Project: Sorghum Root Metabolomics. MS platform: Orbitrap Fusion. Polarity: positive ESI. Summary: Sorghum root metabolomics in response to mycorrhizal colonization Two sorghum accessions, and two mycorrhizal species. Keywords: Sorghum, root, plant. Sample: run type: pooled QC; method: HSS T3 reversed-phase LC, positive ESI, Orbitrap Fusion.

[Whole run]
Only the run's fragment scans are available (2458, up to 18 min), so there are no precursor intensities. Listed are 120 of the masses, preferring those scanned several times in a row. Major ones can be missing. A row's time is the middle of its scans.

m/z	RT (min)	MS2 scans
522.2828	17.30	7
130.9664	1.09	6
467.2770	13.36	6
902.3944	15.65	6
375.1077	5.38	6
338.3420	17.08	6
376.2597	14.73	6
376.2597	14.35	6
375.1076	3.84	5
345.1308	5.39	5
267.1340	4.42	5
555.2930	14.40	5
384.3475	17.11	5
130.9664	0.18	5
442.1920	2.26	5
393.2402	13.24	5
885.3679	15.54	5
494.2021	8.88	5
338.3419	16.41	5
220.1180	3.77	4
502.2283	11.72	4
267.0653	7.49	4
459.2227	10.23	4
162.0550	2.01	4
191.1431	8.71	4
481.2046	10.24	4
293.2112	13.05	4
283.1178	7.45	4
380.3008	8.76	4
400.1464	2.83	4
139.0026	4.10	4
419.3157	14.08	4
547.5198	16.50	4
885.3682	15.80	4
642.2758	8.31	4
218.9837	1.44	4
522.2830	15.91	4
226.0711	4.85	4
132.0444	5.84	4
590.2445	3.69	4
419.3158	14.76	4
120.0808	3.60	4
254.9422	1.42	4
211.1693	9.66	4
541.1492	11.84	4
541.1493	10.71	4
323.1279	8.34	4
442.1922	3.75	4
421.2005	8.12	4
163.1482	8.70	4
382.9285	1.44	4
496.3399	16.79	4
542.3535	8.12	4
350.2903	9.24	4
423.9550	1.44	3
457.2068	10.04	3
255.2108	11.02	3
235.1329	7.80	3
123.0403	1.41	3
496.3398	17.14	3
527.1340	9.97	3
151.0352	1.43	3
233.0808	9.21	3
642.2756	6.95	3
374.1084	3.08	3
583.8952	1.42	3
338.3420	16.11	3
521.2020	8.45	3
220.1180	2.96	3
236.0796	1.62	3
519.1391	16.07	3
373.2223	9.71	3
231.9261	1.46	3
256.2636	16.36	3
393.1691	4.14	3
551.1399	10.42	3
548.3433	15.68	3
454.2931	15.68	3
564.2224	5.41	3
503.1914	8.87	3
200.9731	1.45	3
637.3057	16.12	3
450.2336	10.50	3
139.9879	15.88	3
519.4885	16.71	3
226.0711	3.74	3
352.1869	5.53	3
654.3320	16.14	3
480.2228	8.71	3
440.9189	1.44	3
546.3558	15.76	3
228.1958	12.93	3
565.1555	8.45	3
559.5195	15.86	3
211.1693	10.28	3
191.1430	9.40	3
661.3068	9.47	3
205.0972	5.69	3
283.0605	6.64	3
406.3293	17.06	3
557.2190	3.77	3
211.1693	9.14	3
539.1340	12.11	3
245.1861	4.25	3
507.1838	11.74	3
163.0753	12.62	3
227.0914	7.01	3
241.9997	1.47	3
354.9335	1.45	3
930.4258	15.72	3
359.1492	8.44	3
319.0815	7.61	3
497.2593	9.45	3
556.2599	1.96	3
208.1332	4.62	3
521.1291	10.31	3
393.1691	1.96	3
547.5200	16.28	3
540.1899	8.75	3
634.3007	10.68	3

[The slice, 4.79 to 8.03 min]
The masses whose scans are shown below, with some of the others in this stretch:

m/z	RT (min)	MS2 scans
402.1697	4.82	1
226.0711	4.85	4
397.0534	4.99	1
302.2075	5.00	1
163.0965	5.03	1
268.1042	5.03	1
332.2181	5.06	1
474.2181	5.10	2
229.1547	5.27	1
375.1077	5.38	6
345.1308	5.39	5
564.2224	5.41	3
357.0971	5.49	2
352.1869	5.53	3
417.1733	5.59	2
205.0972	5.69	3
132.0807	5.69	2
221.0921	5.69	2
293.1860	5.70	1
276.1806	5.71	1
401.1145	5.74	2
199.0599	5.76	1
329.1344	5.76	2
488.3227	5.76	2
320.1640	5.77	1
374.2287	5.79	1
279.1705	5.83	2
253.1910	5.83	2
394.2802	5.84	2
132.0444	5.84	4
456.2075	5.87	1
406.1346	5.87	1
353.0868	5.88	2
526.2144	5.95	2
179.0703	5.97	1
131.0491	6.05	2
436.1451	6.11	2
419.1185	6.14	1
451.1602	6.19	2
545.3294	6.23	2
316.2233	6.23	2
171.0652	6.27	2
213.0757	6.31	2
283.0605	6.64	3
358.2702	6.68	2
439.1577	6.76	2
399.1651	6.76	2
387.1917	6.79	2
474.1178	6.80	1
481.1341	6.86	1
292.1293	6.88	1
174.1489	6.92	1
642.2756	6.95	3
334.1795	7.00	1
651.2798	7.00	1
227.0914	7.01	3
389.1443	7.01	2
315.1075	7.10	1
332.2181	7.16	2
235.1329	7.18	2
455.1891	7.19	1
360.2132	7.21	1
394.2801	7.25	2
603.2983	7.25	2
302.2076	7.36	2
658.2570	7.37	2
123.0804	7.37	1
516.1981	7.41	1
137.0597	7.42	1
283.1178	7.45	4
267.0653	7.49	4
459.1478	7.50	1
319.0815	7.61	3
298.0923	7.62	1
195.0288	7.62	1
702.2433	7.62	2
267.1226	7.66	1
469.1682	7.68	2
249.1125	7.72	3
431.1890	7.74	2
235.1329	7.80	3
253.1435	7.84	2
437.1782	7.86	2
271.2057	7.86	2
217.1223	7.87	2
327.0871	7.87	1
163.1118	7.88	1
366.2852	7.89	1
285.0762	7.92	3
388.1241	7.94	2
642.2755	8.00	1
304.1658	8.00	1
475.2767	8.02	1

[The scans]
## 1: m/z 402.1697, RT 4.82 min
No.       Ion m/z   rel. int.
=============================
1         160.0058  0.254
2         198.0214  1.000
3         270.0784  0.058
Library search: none. Candidate ion formulas, none certain: C17H28N3O6S+, score 0.51. If right, neutral C17H27N3O6S, [M+H]+. If C17H28N3O6S+: assigned product ions: 270.0784 C12H16NO4S+, 198.0214 C8H8NO3S+, 160.0058 C5H6NO3S+.

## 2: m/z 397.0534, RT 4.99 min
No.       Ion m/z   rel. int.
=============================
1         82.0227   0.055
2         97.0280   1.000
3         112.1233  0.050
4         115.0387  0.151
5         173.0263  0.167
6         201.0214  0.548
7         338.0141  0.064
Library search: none. Candidate ion formulas, none certain: C16H17N2O6S2+, score 0.09. By mass alone: 115.0387 C5H7O3+, 97.0280 C5H5O2+.

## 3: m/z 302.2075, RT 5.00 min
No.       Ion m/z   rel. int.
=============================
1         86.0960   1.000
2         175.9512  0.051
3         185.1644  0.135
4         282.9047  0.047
Likely formula C14H27N3O4 ([M+H]+, ion C14H28N3O4+).
Fragment ions: m/z 185.1644 C10H21N2O+; m/z 86.0960 C5H12N+
Possible structures for C14H27N3O4 [M+H]+ (probability): 0.14 CC(C)CC(N)C(=O)NCC(=O)NC(CC(C)C)C(=O)O; 0.05 Leu-Ile-Gly, CCC(C)C(NC(=O)C(N)CC(C)C)C(=O)NCC(=O)O; 0.04 Ile-Leu-Gly, CCC(C)C(N)C(=O)NC(CC(C)C)C(=O)NCC(=O)O; 0.03 Ile-Gly-Ile, CCC(C)C(N)C(=O)NCC(=O)NC(C(=O)O)C(C)CC; 0.74 not listed

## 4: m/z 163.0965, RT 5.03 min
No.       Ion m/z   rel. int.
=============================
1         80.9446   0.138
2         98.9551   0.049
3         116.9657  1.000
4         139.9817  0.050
Likely inorganic or metal-containing ion.

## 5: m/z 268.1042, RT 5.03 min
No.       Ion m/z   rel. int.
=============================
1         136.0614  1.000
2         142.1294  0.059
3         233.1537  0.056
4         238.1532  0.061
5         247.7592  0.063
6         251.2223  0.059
Likely formula C10H13N5O4 ([M+H]+, ion C10H14N5O4+).
Fragment ions: m/z 136.0614 C5H6N5+
Possible structures for C10H13N5O4 [M+H]+ (probability): 0.13 2-(hydroxymethyl)-5-(2-imino-1H-purin-9-yl)oxolane-3,4-diol, N=c1nc2c(c[nH]1)ncn2C1OC(CO)C(O)C1O; 0.07 2-(6-aminopurin-9-yl)oxane-3,4,5-triol, Nc1ncnc2c1ncn2C1OCC(O)C(O)C1O; 0.07 Adenosine, Nc1ncnc2c1ncn2C1OC(CO)C(O)C1O; 0.73 not listed

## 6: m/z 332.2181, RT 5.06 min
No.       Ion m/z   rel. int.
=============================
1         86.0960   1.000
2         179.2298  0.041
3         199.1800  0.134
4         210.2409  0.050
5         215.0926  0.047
Likely formula C15H29N3O5 ([M+H]+, ion C15H30N3O5+).
Fragment ions: m/z 199.1800 C11H23N2O+; m/z 86.0960 C5H12N+

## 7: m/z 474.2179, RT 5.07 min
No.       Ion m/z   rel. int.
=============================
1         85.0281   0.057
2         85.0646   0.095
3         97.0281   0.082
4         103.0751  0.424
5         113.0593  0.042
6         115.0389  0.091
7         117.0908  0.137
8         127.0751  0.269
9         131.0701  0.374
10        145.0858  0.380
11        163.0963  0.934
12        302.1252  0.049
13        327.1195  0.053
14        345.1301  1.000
Likely formula C18H32O13 ([M+NH4]+, ion C18H36NO13+).
Fragment ions: m/z 163.0963 C7H15O4+; m/z 145.0858 C7H13O3+; m/z 131.0701 C6H11O3+; m/z 127.0751 C7H11O2+; m/z 117.0908 C6H13O2+; m/z 115.0389 C5H7O3+; m/z 113.0593 C6H9O2+; m/z 103.0751 C5H11O2+; m/z 97.0281 C5H5O2+; m/z 85.0646 C5H9O+; m/z 85.0281 C4H5O2+

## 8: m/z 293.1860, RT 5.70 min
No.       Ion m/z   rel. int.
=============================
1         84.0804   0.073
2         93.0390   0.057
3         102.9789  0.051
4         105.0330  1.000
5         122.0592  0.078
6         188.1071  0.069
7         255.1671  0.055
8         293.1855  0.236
Likely formula C16H25N2O3 ([M]+, ion C16H25N2O3+).
Fragment ions: m/z 293.1855 C16H25N2O3+ (precursor); m/z 188.1071 C12H14NO+; m/z 122.0592 C7H8NO+; m/z 105.0330 C7H5O+; m/z 84.0804 C5H10N+
Possible structures for C16H25N2O3 [M]+ (probability): 0.15 C[N+](C)(C)CCCCC(NC(=O)c1ccccc1)C(=O)O (in silico); 0.85 not listed

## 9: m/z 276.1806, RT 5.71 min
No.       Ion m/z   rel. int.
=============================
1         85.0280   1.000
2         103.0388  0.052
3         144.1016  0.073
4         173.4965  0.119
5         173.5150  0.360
Ion formula C13H26NO5+; adduct and structure open. Likely class: Fatty Acyls.
Fragment ions: m/z 144.1016 C7H14NO2+; m/z 103.0388 C4H7O3+; m/z 85.0280 C4H5O2+

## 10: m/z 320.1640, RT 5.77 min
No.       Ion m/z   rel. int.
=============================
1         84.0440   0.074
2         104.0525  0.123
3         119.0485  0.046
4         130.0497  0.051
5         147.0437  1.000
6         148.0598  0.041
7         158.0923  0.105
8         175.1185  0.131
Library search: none. Candidate ion formulas, none certain: C13H26N3O4S+, score 0.67; C21H22NO2+, score 0.17. If right, neutral C13H25N3O4S, [M+H]+. If C13H26N3O4S+: fragment formulas: 158.0923 C6H12N3O2+, 148.0598 C5H10NO4+, 147.0437 C9H7O2+, 130.0497 C5H8NO3+, 119.0485 C8H7O+, 104.0525 C4H10NS+, 84.0440 C4H6NO+.

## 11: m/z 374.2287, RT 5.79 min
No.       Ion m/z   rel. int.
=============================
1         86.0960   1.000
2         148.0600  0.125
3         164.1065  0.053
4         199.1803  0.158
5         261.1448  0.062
Likely formula C17H31N3O6 ([M+H]+, ion C17H32N3O6+).
Fragment ions: m/z 199.1803 C11H23N2O+; m/z 164.1065 C10H14NO+; m/z 148.0600 C5H10NO4+; m/z 86.0960 C5H12N+
Possible structures for C17H31N3O6 [M+H]+ (probability): 0.06 Ile-Ile-Glu, CCC(C)C(N)C(=O)NC(C(=O)NC(CCC(=O)O)C(=O)O)C(C)CC; 0.06 Leu-Leu-Glu, CC(C)CC(N)C(=O)NC(CC(C)C)C(=O)NC(CCC(=O)O)C(=O)O; 0.05 Ile-Leu-Glu, CCC(C)C(N)C(=O)NC(CC(C)C)C(=O)NC(CCC(=O)O)C(=O)O; 0.83 not listed

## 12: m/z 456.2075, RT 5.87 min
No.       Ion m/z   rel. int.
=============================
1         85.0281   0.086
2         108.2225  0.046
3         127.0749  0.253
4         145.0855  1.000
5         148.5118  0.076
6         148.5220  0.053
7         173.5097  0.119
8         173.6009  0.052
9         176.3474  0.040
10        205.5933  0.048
Likely formula C18H30O12 ([M+NH4]+, ion C18H34NO12+).
Fragment ions: m/z 145.0855 C7H13O3+; m/z 127.0749 C7H11O2+; m/z 85.0281 C4H5O2+

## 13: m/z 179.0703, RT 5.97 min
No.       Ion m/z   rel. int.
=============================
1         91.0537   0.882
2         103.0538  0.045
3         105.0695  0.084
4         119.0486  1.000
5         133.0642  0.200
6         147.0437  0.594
Tentatively Methyl 4-hydroxycinnamate, COC(=O)C=Cc1ccc(O)cc1 or a related isomer (C10H10O3, [M+H]+).
Fragment ions: m/z 147.0437 C9H7O2+ loss of CH4O; m/z 133.0642 C9H9O+ loss of CH2O2; m/z 119.0486 C8H7O+ loss of C2H4O2; m/z 105.0695 C8H9+ loss of C2H2O3; m/z 103.0538 C8H7+ loss of C2H4O3; m/z 91.0537 C7H7+ loss of C3H4O3
Possible structures for C10H10O3 [M+H]+ (probability): 0.34 Methyl 4-hydroxycinnamate, COC(=O)C=Cc1ccc(O)cc1; 0.66 not listed

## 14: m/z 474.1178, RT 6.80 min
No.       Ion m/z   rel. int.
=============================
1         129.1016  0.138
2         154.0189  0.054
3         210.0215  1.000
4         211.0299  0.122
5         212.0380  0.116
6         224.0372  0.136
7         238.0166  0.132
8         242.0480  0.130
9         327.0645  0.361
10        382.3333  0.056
Tentative composition C18H24N3O10S+.
Fragment ions: m/z 242.0480 C10H12NO4S+; m/z 238.0166 C10H8NO4S+; m/z 224.0372 C10H10NO3S+; m/z 211.0299 C9H9NO3S+•; m/z 210.0215 C9H8NO3S+; m/z 129.1016 C6H13N2O+

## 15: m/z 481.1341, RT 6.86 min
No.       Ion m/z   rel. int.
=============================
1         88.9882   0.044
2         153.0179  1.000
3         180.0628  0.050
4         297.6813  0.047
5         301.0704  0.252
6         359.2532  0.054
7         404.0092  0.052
Ion formula C22H25O12+; adduct and structure open. This scan alone may not settle the call.
Fragment ions: m/z 301.0704 C16H13O6+; m/z 153.0179 C7H5O4+

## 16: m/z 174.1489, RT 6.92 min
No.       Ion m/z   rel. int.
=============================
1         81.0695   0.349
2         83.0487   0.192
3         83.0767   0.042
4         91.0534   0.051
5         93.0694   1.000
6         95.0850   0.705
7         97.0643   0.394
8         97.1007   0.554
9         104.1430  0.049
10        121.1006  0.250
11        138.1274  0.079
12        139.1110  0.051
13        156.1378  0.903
Tentatively 9-aminononanoic acid, NCCCCCCCCC(=O)O (C9H19NO2, [M+H]+).
Fragment ions: m/z 156.1378 C9H18NO+ loss of H2O; m/z 139.1110 C9H15O+ loss of H2O + NH3; m/z 138.1274 C9H16N+ loss of 2 H2O; m/z 121.1006 C9H13+ loss of 2 H2O + NH3; m/z 97.1007 C7H13+ loss of C2H7NO2; m/z 97.0643 C6H9O+; m/z 95.0850 C7H11+; m/z 93.0694 C7H9+; m/z 91.0534 C7H7+; m/z 83.0487 C5H7O+; m/z 81.0695 C6H9+
Possible structures for C9H19NO2 [M+H]+ (probability): 0.52 9-aminononanoic acid, NCCCCCCCCC(=O)O; 0.48 not listed

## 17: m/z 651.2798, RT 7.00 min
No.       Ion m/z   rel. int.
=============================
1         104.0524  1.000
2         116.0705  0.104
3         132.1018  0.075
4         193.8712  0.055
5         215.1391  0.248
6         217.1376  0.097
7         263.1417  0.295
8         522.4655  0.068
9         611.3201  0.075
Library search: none. No formula scored well. By mass alone: 132.1018 C6H14NO2+, 116.0705 C5H10NO2+.

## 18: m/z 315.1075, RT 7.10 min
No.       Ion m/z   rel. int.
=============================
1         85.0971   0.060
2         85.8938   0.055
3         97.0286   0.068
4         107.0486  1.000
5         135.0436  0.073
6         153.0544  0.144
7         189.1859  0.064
Likely formula C14H18O8 ([M+H]+, ion C14H19O8+).
Fragment ions: m/z 153.0544 C8H9O3+; m/z 135.0436 C8H7O2+; m/z 107.0486 C7H7O+; m/z 97.0286 C5H5O2+

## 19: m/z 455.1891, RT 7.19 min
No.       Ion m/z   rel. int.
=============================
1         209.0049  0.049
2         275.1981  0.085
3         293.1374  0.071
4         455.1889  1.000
Tentative composition C20H32NaO10+. Another ion of the same compound would help confirm this.
Fragment ions: m/z 455.1889 C20H32NaO10+ (precursor); m/z 293.1374 C16H21O5+; m/z 275.1981 C16H28NaO2+; m/z 209.0049 C7H6NaO6+

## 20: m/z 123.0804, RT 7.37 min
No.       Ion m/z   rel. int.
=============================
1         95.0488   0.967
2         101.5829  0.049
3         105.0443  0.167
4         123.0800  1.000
Likely formula C8H10O ([M+H]+, ion C8H11O+). This scan alone may not settle the call.
Fragment ions: m/z 123.0800 C8H11O+ (precursor); m/z 95.0488 C6H7O+ loss of C2H4
Possible structures for C8H10O [M+H]+ (probability): 0.26 Ethyl phenyl ether, CCOc1ccccc1; 0.04 3-Ethylphenol, CCc1cccc(O)c1; 0.03 4-Ethylphenol, CCc1ccc(O)cc1; 0.67 not listed

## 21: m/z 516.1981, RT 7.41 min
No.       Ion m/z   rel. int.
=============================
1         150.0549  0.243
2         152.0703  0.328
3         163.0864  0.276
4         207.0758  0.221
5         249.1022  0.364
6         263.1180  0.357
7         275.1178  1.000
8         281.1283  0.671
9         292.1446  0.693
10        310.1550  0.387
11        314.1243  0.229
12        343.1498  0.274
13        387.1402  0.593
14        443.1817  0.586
Likely formula C25H29N3O9 ([M+H]+, ion C25H30N3O9+).
Fragment ions: m/z 387.1402 C19H21N3O6+•; m/z 314.1243 C17H18N2O4+•; m/z 310.1550 C20H22O3+•; m/z 292.1446 C20H20O2+•; m/z 281.1283 C17H17N2O2+; m/z 275.1178 C18H15N2O+; m/z 249.1022 C16H13N2O+; m/z 207.0758 C10H11N2O3+; m/z 163.0864 C9H11N2O+; m/z 152.0703 C8H10NO2+; m/z 150.0549 C8H8NO2+
Possible structures for C25H29N3O9 [M+H]+ (probability): 0.21 Cc1ncc(COC2OC(CO)C(O)C(O)C2O)c(C2NC(C(=O)O)Cc3c2[nH]c2ccccc32)c1O (in silico); 0.79 not listed

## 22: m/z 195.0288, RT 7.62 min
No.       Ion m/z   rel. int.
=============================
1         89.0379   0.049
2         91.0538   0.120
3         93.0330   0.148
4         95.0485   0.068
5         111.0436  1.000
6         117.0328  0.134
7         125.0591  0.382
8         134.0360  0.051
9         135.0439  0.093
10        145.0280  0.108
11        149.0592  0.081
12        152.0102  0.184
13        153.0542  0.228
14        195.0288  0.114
Tentative composition C9H7O5+.
Fragment ions: m/z 195.0288 C9H7O5+ (precursor); m/z 152.0102 C7H4O4+•; m/z 117.0328 C8H5O+ loss of CH2O4; m/z 111.0436 C6H7O2+ loss of C3O3; m/z 95.0485 C6H7O+ loss of C3O4; m/z 93.0330 C6H5O+; m/z 89.0379 C7H5+

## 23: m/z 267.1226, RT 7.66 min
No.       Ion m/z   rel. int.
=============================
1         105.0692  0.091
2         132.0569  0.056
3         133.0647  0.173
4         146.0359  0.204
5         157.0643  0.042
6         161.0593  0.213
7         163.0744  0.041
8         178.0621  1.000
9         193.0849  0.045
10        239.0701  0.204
Likely formula C14H18O5 ([M+H]+, ion C14H19O5+).
Fragment ions: m/z 193.0849 C11H13O3+ loss of C3H6O2; m/z 178.0621 C10H10O3+•; m/z 163.0744 C10H11O2+; m/z 161.0593 C10H9O2+; m/z 157.0643 C11H9O+; m/z 146.0359 C9H6O2+•; m/z 133.0647 C9H9O+; m/z 105.0692 C8H9+
Possible structures for C14H18O5 [M+H]+ (probability): 0.06 CCC(=O)OCC=Cc1cc(OC)c(O)c(OC)c1 (in silico); 0.04 CCOC(=O)C(C)=Cc1cc(OC)c(O)c(OC)c1; 0.03 COCC=Cc1cc(OC)c(OC(C)=O)c(OC)c1 (in silico); 0.87 not listed

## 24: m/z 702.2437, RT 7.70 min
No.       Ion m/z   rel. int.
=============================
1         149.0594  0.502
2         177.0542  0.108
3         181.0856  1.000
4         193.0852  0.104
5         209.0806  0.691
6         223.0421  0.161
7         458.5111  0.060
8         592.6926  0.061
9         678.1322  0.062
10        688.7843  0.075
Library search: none. Candidate ion formulas, none certain: C25H45NNaO20+, score 0.67. If right, neutral C25H45NO20, [M+Na]+. If C25H45NNaO20+: fragment formulas: 223.0421 C5H12NaO8+, 209.0806 C11H13O4+, 193.0852 C11H13O3+, 181.0856 C10H13O3+, 177.0542 C10H9O3+, 149.0594 C9H9O2+.

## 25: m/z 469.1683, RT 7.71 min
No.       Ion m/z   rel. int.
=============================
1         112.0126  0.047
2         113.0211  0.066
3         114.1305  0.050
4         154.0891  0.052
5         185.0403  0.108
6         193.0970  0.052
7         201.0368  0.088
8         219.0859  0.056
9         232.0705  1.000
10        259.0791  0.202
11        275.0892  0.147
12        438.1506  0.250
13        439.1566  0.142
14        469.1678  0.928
Tentatively COc1cc(C=CCO)cc(OC)c1OC(CO)COC1OC(CO)C(O)C(O)C1O or a related isomer (C20H30O11, [M+Na]+). Likely class: Organooxygen compounds.
Fragment ions: m/z 469.1678 C20H30NaO11+ (precursor); m/z 439.1566 C19H28NaO10+ loss of CH2O; m/z 232.0705 C11H13NaO4+•; m/z 219.0859 C9H15O6+; m/z 201.0368 C6H10NaO6+; m/z 113.0211 C3H6NaO3+

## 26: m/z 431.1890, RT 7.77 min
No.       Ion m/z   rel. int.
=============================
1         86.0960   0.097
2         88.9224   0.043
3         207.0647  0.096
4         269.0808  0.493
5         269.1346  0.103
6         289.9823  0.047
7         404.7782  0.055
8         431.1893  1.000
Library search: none. No formula scored well. Precursor loses C6H10O5 to 269.1346. By mass alone: 86.0960 C5H12N+. Often a marker: 86.0960 (leucine or isoleucine immonium); isomers are possible.

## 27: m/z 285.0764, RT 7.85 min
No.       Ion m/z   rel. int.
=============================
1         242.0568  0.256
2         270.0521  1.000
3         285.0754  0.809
Tentatively Acacetin, COc1ccc(-c2cc(=O)c3c(O)cc(O)cc3o2)cc1 or a related isomer (C16H12O5, [M+H]+).
Fragment ions: m/z 285.0754 C16H13O5+ (precursor); m/z 270.0521 C15H10O5+•; m/z 242.0568 C14H10O4+•
Possible structures for C16H12O5 [M+H]+ (probability): 0.21 Acacetin, COc1ccc(-c2cc(=O)c3c(O)cc(O)cc3o2)cc1; 0.08 Genkwanin, COc1cc(O)c2c(=O)cc(-c3ccc(O)cc3)oc2c1; 0.71 not listed

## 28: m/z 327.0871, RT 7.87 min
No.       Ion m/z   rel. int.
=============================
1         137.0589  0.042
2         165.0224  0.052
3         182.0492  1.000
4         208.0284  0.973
Likely formula C11H14N6O4S ([M+H]+, ion C11H15N6O4S+).
Fragment ions: m/z 208.0284 C7H6N5OS+; m/z 182.0492 C6H8N5S+; m/z 165.0224 C6H5N4S+
Possible structures for C11H14N6O4S [M+H]+ (probability): 0.15 CSc1nc(NC(=O)NC(C(=O)O)C(C)O)c2[nH]cnc2n1; 0.85 not listed

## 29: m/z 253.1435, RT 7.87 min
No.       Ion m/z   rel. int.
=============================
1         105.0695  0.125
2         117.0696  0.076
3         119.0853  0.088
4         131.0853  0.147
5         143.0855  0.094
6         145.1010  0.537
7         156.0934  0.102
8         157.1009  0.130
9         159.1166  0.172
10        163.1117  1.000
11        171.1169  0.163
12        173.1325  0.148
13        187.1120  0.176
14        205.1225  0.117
Likely formula C14H20O4 ([M+H]+, ion C14H21O4+).
Fragment ions: m/z 205.1225 C13H17O2+ loss of CH4O2; m/z 187.1120 C13H15O+; m/z 173.1325 C13H17+ loss of CH4O4; m/z 171.1169 C13H15+; m/z 163.1117 C11H15O+ loss of C3H6O3; m/z 159.1166 C12H15+ loss of C2H6O4; m/z 157.1009 C12H13+; m/z 156.0934 C12H12+•; m/z 145.1010 C11H13+; m/z 143.0855 C11H11+; m/z 131.0853 C10H11+; m/z 119.0853 C9H11+; m/z 117.0696 C9H9+; m/z 105.0695 C8H9+

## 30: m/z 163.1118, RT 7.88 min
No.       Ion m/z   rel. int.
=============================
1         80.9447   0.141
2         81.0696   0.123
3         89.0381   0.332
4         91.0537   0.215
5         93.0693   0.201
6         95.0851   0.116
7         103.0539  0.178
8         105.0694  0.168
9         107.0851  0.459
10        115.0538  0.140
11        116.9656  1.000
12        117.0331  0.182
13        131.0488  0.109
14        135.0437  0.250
Tentative composition C11H15O+. This spectrum alone may not be enough to confirm it.
Fragment ions: m/z 115.0538 C9H7+; m/z 107.0851 C8H11+ loss of C3H4O; m/z 105.0694 C8H9+ loss of C3H6O; m/z 103.0539 C8H7+ loss of C3H8O; m/z 95.0851 C7H11+ loss of C4H4O; m/z 93.0693 C7H9+ loss of C4H6O; m/z 91.0537 C7H7+ loss of C4H8O; m/z 89.0381 C7H5+ loss of C4H10O; m/z 81.0696 C6H9+ loss of C5H6O

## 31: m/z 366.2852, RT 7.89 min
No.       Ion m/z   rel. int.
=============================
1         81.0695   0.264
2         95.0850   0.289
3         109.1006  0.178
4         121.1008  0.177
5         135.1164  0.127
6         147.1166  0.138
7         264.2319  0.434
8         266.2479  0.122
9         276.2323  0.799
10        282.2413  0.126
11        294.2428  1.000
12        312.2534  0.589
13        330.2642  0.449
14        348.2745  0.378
Likely formula C18H39NO6 ([M+H]+, ion C18H40NO6+).

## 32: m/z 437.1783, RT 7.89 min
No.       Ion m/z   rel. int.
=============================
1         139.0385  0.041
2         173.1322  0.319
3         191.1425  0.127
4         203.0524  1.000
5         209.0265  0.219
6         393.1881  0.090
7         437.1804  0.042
Likely formula C20H30O9 ([M+Na]+, ion C20H30NaO9+).
Fragment ions: m/z 437.1804 C20H30NaO9+ (precursor); m/z 393.1881 C19H30NaO7+ loss of CO2; m/z 209.0265 C4H10NaO8+; m/z 203.0524 C6H12NaO6+; m/z 191.1425 C13H19O+; m/z 173.1322 C13H17+; m/z 139.0385 C7H7O3+

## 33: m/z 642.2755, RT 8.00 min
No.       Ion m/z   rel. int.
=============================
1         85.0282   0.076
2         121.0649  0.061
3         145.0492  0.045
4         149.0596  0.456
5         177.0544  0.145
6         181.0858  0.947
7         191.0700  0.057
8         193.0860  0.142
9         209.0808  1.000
Likely formula C30H40O14 ([M+NH4]+, ion C30H44NO14+).
Fragment ions: m/z 209.0808 C11H13O4+; m/z 193.0860 C11H13O3+; m/z 191.0700 C11H11O3+; m/z 181.0858 C10H13O3+; m/z 177.0544 C10H9O3+; m/z 149.0596 C9H9O2+; m/z 145.0492 C6H9O4+; m/z 121.0649 C8H9O+; m/z 85.0282 C4H5O2+

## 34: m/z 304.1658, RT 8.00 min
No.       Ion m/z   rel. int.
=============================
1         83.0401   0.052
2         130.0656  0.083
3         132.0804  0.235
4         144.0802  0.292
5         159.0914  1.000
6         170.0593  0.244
Tentatively tryptophylvaline, CC(C)C(NC(=O)C(N)Cc1c[nH]c2ccccc12)C(=O)O or a related isomer (C16H21N3O3, [M+H]+). Likely class: Carboxylic acids and derivatives.
Fragment ions: m/z 170.0593 C11H8NO+; m/z 159.0914 C10H11N2+; m/z 144.0802 C10H10N+; m/z 132.0804 C9H10N+; m/z 130.0656 C9H8N+

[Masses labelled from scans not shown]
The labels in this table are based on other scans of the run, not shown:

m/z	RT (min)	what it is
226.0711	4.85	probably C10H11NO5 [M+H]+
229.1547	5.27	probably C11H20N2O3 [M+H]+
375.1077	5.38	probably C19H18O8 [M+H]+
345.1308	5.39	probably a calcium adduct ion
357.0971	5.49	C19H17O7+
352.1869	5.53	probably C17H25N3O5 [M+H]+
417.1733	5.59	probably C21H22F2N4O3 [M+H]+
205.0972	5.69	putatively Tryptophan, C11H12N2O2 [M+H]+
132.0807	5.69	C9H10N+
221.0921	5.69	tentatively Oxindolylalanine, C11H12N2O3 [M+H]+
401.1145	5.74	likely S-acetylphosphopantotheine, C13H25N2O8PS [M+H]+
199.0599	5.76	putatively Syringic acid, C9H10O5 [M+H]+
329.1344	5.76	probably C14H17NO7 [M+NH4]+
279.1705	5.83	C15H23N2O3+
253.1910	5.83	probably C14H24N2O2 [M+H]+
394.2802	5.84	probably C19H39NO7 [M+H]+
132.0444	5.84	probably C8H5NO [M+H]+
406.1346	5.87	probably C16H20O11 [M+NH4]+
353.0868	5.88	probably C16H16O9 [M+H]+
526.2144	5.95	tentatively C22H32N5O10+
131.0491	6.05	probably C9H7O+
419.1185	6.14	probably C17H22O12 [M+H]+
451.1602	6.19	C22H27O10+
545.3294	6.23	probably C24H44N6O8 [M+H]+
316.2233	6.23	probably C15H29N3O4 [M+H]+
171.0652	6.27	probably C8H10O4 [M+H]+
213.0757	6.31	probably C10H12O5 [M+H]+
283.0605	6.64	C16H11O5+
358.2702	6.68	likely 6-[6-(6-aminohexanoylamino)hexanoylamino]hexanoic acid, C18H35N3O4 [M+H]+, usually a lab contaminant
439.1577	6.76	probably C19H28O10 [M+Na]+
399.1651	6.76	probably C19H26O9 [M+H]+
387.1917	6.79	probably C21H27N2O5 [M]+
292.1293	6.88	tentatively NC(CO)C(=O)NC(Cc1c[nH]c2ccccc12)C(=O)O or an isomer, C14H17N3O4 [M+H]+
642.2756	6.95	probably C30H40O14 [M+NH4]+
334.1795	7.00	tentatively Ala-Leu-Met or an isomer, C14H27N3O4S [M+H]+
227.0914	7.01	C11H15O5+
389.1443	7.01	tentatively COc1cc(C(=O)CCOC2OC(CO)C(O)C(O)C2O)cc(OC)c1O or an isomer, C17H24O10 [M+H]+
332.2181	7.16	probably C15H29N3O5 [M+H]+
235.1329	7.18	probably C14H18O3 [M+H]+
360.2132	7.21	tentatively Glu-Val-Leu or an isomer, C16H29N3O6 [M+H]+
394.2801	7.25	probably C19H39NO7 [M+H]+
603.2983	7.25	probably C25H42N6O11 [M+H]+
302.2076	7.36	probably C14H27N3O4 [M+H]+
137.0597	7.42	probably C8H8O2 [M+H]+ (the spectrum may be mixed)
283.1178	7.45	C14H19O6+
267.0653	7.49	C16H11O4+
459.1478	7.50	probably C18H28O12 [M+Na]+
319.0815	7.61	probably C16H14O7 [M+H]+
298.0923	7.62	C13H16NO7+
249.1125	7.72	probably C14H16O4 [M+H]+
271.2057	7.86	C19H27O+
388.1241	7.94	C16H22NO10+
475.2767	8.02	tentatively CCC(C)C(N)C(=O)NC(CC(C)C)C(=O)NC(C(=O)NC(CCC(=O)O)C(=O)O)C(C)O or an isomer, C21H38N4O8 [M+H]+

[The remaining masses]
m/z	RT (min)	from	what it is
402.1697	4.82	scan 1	unknown
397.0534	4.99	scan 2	unknown
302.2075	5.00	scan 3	probably C14H27N3O4 [M+H]+
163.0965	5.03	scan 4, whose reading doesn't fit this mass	unknown
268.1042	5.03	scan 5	probably C10H13N5O4 [M+H]+
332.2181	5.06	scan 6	probably C15H29N3O5 [M+H]+
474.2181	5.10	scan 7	probably C18H32O13 [M+NH4]+
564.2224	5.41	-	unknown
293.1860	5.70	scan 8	probably C16H25N2O3 [M]+
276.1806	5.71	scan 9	C13H26NO5+
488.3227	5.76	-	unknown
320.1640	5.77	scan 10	unknown
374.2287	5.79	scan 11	probably C17H31N3O6 [M+H]+
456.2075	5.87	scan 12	probably C18H30O12 [M+NH4]+
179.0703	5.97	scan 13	tentatively Methyl 4-hydroxycinnamate or an isomer, C10H10O3 [M+H]+
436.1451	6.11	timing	probably [M+NH4]+ of the molecule that gives 419.1185 (C17H22O12)
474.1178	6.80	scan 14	tentatively C18H24N3O10S+
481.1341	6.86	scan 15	probably C22H25O12+
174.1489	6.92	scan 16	tentatively 9-aminononanoic acid, C9H19NO2 [M+H]+
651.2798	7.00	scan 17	unknown
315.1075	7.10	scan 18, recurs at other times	probably C14H18O8 [M+H]+ (perhaps background, or a peak's tail)
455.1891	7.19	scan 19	tentatively C20H32NaO10+
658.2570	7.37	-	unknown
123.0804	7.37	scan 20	probably C8H10O [M+H]+
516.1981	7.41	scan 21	probably C25H29N3O9 [M+H]+
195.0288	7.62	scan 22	tentatively C9H7O5+
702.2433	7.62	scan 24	unknown
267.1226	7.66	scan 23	probably C14H18O5 [M+H]+
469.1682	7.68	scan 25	tentatively COc1cc(C=CCO)cc(OC)c1OC(CO)COC1OC(CO)C(O)C(O)C1O or an isomer, C20H30O11 [M+Na]+
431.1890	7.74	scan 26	unknown
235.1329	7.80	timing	probably [M+H-H2O]+ of the molecule that gives 253.1435 (C14H20O4)
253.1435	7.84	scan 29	probably C14H20O4 [M+H]+
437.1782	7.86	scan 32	probably C20H30O9 [M+Na]+
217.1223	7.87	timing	probably [M+H-2H2O]+ of the molecule that gives 253.1435 (C14H20O4)
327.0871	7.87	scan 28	probably C11H14N6O4S [M+H]+
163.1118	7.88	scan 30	tentatively C11H15O+
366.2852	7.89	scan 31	probably C18H39NO6 [M+H]+
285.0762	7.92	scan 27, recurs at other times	tentatively Acacetin or an isomer, C16H12O5 [M+H]+ (perhaps background, or a peak's tail)
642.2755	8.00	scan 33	probably C30H40O14 [M+NH4]+
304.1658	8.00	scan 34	tentatively tryptophylvaline or an isomer, C16H21N3O3 [M+H]+

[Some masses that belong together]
- At 6.14 min, 2 masses probably come from one molecule, C17H22O12: 419.1185 [M+H]+ and 436.1451 [M+NH4]+.
- At 7.84 min, 3 masses probably come from one molecule, C14H20O4: 253.1435 [M+H]+, 235.1329 [M+H-H2O]+ and 217.1223 [M+H-2H2O]+.